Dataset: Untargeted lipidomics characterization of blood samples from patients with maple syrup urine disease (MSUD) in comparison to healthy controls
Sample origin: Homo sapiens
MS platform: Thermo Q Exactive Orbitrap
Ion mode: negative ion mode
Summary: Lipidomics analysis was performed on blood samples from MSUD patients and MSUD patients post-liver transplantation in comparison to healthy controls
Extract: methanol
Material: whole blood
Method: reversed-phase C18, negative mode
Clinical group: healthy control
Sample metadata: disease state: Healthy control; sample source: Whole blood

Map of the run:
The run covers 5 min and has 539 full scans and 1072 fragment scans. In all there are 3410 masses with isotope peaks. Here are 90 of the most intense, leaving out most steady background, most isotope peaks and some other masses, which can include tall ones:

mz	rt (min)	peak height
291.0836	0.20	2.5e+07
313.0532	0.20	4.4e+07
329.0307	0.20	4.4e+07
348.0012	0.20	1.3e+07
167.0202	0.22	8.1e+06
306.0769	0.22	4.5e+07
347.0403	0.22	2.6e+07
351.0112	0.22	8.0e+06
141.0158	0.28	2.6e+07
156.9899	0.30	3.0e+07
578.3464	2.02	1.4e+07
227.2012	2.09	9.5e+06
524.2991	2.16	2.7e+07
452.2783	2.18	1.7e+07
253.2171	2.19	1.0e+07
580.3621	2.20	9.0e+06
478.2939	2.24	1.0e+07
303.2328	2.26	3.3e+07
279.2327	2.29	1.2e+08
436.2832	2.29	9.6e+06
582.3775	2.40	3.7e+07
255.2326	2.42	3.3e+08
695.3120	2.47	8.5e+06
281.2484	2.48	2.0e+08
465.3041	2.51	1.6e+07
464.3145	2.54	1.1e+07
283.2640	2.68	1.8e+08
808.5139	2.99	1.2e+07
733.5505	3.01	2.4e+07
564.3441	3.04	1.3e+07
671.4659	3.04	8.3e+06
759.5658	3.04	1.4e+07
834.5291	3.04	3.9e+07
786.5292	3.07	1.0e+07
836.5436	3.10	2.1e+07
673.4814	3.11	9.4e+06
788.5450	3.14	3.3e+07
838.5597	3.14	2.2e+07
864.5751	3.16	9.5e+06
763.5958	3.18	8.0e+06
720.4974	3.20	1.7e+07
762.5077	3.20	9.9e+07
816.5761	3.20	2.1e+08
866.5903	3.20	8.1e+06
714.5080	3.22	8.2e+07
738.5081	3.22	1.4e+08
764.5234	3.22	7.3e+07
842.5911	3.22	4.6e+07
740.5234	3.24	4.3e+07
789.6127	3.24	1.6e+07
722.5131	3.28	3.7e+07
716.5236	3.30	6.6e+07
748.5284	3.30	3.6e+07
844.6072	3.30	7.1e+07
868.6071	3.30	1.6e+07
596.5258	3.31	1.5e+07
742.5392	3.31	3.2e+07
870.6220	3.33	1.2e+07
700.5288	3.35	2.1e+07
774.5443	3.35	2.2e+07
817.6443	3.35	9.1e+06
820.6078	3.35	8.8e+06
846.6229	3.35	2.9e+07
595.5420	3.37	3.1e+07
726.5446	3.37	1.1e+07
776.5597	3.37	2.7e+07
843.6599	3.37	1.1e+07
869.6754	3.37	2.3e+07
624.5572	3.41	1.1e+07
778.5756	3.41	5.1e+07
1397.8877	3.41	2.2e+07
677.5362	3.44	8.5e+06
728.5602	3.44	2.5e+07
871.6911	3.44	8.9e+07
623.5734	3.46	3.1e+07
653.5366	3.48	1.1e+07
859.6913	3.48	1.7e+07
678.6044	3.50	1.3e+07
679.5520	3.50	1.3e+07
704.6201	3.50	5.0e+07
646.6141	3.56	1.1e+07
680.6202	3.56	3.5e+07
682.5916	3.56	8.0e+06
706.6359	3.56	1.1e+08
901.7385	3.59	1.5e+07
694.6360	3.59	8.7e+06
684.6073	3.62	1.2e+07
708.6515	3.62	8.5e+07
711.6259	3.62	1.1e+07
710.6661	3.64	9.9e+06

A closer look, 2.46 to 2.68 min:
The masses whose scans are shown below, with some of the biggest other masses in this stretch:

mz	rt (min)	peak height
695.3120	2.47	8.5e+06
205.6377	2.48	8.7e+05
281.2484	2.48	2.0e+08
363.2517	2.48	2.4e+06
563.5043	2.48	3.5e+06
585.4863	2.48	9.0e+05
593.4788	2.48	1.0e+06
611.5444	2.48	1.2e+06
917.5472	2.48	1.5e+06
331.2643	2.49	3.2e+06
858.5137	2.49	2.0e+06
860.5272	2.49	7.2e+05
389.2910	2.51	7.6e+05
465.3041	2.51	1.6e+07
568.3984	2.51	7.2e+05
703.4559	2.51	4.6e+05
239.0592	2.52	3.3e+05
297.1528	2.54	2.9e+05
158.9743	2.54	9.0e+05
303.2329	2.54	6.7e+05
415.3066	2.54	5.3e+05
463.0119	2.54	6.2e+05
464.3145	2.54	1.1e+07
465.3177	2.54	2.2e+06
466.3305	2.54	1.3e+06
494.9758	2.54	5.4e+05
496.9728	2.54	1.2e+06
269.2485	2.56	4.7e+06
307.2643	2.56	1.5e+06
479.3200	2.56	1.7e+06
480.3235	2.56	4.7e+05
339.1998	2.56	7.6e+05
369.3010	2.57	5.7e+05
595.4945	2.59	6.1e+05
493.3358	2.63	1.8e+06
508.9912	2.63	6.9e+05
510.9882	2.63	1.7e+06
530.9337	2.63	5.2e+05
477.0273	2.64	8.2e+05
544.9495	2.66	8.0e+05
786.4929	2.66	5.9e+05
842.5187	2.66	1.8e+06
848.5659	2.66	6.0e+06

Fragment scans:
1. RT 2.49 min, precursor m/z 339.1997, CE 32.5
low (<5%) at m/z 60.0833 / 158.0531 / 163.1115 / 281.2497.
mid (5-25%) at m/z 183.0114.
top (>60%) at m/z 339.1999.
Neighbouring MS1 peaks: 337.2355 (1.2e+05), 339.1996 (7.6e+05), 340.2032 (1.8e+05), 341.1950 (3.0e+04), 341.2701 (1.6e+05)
Tentative formulas, best first: C19H31O3S-, score 0.26.

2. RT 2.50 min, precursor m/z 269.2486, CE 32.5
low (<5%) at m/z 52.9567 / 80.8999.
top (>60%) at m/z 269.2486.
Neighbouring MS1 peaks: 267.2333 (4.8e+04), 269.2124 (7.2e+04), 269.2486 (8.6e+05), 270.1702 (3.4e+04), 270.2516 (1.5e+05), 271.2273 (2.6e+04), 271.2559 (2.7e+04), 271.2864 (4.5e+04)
Composition C17H33O2-; not identified further. This scan alone may not settle the call.

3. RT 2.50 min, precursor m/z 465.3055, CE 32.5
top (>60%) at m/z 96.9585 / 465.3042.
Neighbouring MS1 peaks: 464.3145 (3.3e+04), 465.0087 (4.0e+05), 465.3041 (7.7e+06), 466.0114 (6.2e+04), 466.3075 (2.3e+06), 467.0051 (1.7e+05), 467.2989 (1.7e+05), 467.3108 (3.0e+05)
Best ion formula, uncertain: C27H45O4S-. Some main peaks are unassigned, so the spectrum may be mixed.

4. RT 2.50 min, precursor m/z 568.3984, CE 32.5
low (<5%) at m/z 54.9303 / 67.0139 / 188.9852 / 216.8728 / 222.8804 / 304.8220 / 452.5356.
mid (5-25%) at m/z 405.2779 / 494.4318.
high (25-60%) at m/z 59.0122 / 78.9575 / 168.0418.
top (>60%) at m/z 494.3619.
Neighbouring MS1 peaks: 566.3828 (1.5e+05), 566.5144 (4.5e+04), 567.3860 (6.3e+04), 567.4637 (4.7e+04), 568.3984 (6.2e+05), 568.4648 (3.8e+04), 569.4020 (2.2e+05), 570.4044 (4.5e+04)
C28H59NO8P-; most likely C26H56NO6P as [M+CH3COO]-. No structure assigned.
Assigned peaks:
  168.0418 C4H11NO4P-
  494.3619 C25H53NO6P- (C3H6O2 lost)

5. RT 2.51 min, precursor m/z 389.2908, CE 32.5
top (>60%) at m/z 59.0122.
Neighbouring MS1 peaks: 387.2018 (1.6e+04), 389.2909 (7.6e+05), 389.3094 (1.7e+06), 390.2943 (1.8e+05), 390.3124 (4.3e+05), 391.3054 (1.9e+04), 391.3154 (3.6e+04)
Best ion formula, uncertain: C21H41O6-. This scan alone may not settle the call. Some main peaks are unassigned, so the spectrum may be mixed. The spectrum may be mixed.

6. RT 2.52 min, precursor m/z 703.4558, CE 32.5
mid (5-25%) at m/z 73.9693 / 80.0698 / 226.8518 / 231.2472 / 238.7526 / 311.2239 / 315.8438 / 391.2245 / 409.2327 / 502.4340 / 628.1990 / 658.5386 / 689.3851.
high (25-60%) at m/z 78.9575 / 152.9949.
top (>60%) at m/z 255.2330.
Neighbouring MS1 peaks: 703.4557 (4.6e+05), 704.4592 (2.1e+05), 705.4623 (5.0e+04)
Tentatively the lipid PA 34:2;O2 (C37H69O10P, [M-H]-).
Assigned peaks:
  152.9949 C3H6O5P-
  255.2330 C16H31O2-
  391.2245 C19H36O6P-

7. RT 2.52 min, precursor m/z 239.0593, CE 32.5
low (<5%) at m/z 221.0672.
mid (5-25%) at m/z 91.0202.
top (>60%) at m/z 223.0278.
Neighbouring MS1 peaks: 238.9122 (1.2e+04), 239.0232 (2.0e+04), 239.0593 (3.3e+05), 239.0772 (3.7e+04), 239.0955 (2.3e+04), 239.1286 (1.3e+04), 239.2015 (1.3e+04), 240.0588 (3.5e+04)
Tentative formulas, best first: C11H12ClN2O2-, score 0.37; C8H15O6S-, score 0.12.

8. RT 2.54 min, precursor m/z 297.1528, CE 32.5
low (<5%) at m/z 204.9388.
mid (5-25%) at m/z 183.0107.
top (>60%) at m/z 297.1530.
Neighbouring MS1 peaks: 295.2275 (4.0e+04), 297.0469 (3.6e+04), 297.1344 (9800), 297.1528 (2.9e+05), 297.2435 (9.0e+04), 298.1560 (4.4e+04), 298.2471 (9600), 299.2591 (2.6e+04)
C16H25O3S-; most likely C16H26O3S as [M-H]-. No structure assigned. This scan alone may not settle the call.
Assigned peaks:
  183.0107 C8H7O3S-
  297.1530 precursor
Possible structures for C16H26O3S [M-H]- (probability):
  7% 4-decan-3-ylbenzenesulfonic acid, CCCCCCCC(CC)c1ccc(S(=O)(=O)O)cc1
  3% 4-decan-2-ylbenzenesulfonic acid, CCCCCCCCC(C)c1ccc(S(=O)(=O)O)cc1
  90% none of these

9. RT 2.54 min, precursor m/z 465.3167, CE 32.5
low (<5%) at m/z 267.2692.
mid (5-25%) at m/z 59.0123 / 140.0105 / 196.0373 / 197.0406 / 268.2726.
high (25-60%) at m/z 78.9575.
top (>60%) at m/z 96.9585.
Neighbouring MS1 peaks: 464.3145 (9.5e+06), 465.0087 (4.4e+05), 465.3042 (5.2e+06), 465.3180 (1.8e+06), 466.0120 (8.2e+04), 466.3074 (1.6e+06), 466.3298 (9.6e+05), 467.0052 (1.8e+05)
Best ion formula, uncertain: C23H47NO6P-. The selected precursor is its M+1 isotope peak. The spectrum may be mixed.

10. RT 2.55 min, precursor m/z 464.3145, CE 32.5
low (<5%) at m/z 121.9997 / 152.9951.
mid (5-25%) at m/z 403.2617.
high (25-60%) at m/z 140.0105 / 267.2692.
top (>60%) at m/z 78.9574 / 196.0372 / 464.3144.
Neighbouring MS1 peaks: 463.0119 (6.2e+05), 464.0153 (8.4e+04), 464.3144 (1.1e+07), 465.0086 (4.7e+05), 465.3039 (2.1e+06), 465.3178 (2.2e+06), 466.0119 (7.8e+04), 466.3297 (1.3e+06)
Composition C23H47NO6P-; not identified further. Class: Glycerophospholipids.
Assigned peaks:
  140.0105 C2H7NO4P-
  152.9951 C3H6O5P-
  196.0372 C5H11NO5P-
  267.2692 C18H35O-
  403.2617 C21H40O5P- (C2H7NO lost)
  464.3144 precursor

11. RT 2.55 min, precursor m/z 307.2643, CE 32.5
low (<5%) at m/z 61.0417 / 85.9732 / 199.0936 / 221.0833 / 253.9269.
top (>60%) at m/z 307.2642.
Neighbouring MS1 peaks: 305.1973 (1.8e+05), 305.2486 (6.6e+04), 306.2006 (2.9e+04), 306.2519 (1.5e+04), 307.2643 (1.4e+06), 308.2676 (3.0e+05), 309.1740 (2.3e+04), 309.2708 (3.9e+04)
Best ion formula, uncertain: C20H35O2-.

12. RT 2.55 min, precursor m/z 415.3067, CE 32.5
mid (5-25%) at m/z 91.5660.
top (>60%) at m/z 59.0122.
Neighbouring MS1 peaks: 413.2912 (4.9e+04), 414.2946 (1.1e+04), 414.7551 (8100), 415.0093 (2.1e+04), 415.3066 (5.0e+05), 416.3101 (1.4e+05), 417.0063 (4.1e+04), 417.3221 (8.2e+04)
Best ion formula, uncertain: C23H43O6-. Some main peaks are unassigned, so the spectrum may be mixed.

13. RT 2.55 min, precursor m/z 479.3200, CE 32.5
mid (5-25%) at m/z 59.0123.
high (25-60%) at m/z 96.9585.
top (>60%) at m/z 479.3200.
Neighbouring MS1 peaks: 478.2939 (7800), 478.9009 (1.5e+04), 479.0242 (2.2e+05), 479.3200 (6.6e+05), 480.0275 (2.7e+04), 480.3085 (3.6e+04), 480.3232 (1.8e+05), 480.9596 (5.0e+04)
Best ion formula, uncertain: C28H47O4S-.

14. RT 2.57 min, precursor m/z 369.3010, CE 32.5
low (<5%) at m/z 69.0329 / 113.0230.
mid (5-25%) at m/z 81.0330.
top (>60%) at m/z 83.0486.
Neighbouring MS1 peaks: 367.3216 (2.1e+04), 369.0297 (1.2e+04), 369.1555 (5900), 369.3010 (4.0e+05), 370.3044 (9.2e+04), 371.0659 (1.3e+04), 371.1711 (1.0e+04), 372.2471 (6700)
Composition C22H41O4-; not identified further. This scan alone may not settle the call. Some main peaks are unassigned, so the spectrum may be mixed.

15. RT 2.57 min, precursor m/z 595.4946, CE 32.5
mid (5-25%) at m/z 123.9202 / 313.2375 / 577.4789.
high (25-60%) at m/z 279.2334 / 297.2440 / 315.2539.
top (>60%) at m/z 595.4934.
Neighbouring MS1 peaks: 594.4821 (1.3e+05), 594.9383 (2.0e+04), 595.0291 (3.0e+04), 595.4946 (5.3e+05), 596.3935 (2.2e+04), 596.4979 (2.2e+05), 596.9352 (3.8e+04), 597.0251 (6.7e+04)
Composition C36H67O6-; not identified further.

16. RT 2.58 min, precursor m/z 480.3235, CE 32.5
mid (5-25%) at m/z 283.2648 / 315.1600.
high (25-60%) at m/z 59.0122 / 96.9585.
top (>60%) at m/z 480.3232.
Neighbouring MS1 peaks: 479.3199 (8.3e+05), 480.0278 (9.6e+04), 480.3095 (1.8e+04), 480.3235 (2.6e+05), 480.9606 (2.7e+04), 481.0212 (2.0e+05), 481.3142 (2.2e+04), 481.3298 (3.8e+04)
Best ion formula, uncertain: C28H47O4S-. The selected precursor is its M+1 isotope peak.

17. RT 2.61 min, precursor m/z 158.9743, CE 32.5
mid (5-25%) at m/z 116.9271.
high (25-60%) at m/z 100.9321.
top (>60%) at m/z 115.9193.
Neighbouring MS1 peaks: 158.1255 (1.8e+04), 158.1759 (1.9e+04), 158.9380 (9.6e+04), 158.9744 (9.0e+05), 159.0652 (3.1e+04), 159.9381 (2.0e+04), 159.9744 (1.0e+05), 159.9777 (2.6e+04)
Reads as inorganic or metal-containing ion.

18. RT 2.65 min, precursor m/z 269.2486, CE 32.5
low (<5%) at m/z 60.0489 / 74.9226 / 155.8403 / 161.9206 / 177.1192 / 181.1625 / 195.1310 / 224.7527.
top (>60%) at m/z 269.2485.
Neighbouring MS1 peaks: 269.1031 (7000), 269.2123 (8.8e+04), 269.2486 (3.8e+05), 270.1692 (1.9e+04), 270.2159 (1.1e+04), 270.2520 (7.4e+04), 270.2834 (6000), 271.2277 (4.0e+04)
Best ion formula, uncertain: C17H33O2-.

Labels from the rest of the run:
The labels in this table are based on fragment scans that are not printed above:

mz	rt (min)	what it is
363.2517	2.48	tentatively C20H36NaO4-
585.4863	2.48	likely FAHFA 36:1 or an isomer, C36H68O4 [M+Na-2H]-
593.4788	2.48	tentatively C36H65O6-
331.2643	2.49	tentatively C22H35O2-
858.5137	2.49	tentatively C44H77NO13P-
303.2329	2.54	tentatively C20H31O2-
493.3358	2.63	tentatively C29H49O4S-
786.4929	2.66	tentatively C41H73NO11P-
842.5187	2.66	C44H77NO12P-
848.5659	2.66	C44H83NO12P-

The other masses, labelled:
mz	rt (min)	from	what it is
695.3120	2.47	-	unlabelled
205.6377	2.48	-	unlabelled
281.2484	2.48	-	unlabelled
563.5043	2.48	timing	probably [M-H]- of the molecule that gives 585.4863 (likely FAHFA 36:1 or an isomer)
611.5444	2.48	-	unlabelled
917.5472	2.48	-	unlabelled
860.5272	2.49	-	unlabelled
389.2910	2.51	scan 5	tentatively C21H41O6- (the spectrum may be mixed)
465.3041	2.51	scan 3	tentatively C27H45O4S- (the spectrum may be mixed)
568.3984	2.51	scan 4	probably C26H56NO6P [M+CH3COO]-
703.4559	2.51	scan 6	tentatively PA 34:2;O2, C37H69O10P [M-H]-
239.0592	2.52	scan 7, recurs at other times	unlabelled (perhaps background, or a peak's tail)
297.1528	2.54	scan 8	probably C16H26O3S [M-H]-
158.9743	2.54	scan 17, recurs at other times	probably an inorganic or metal-containing ion (perhaps background, or a peak's tail)
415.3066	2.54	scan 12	tentatively C23H43O6- (the spectrum may be mixed)
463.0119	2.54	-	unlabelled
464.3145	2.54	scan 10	C23H47NO6P-
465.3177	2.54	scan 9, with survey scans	probably an isotope peak of 464.3145
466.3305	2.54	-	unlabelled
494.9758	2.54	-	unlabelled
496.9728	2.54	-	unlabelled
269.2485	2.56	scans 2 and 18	probably C17H33O2-
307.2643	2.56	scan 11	tentatively C20H35O2-
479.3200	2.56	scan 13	tentatively C28H47O4S-
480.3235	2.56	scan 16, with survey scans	probably an isotope peak of 479.3200
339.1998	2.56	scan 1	unlabelled
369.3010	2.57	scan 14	probably C22H41O4- (the spectrum may be mixed)
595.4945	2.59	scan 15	probably C36H67O6-
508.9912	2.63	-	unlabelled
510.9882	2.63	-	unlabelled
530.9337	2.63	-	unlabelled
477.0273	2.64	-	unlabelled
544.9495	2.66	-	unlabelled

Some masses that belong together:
- At 2.48 min, 2 masses probably come from one molecule, likely FAHFA 36:1 or an isomer (C36H68O4): 585.4863 [M+Na-2H]- and 563.5043 [M-H]-.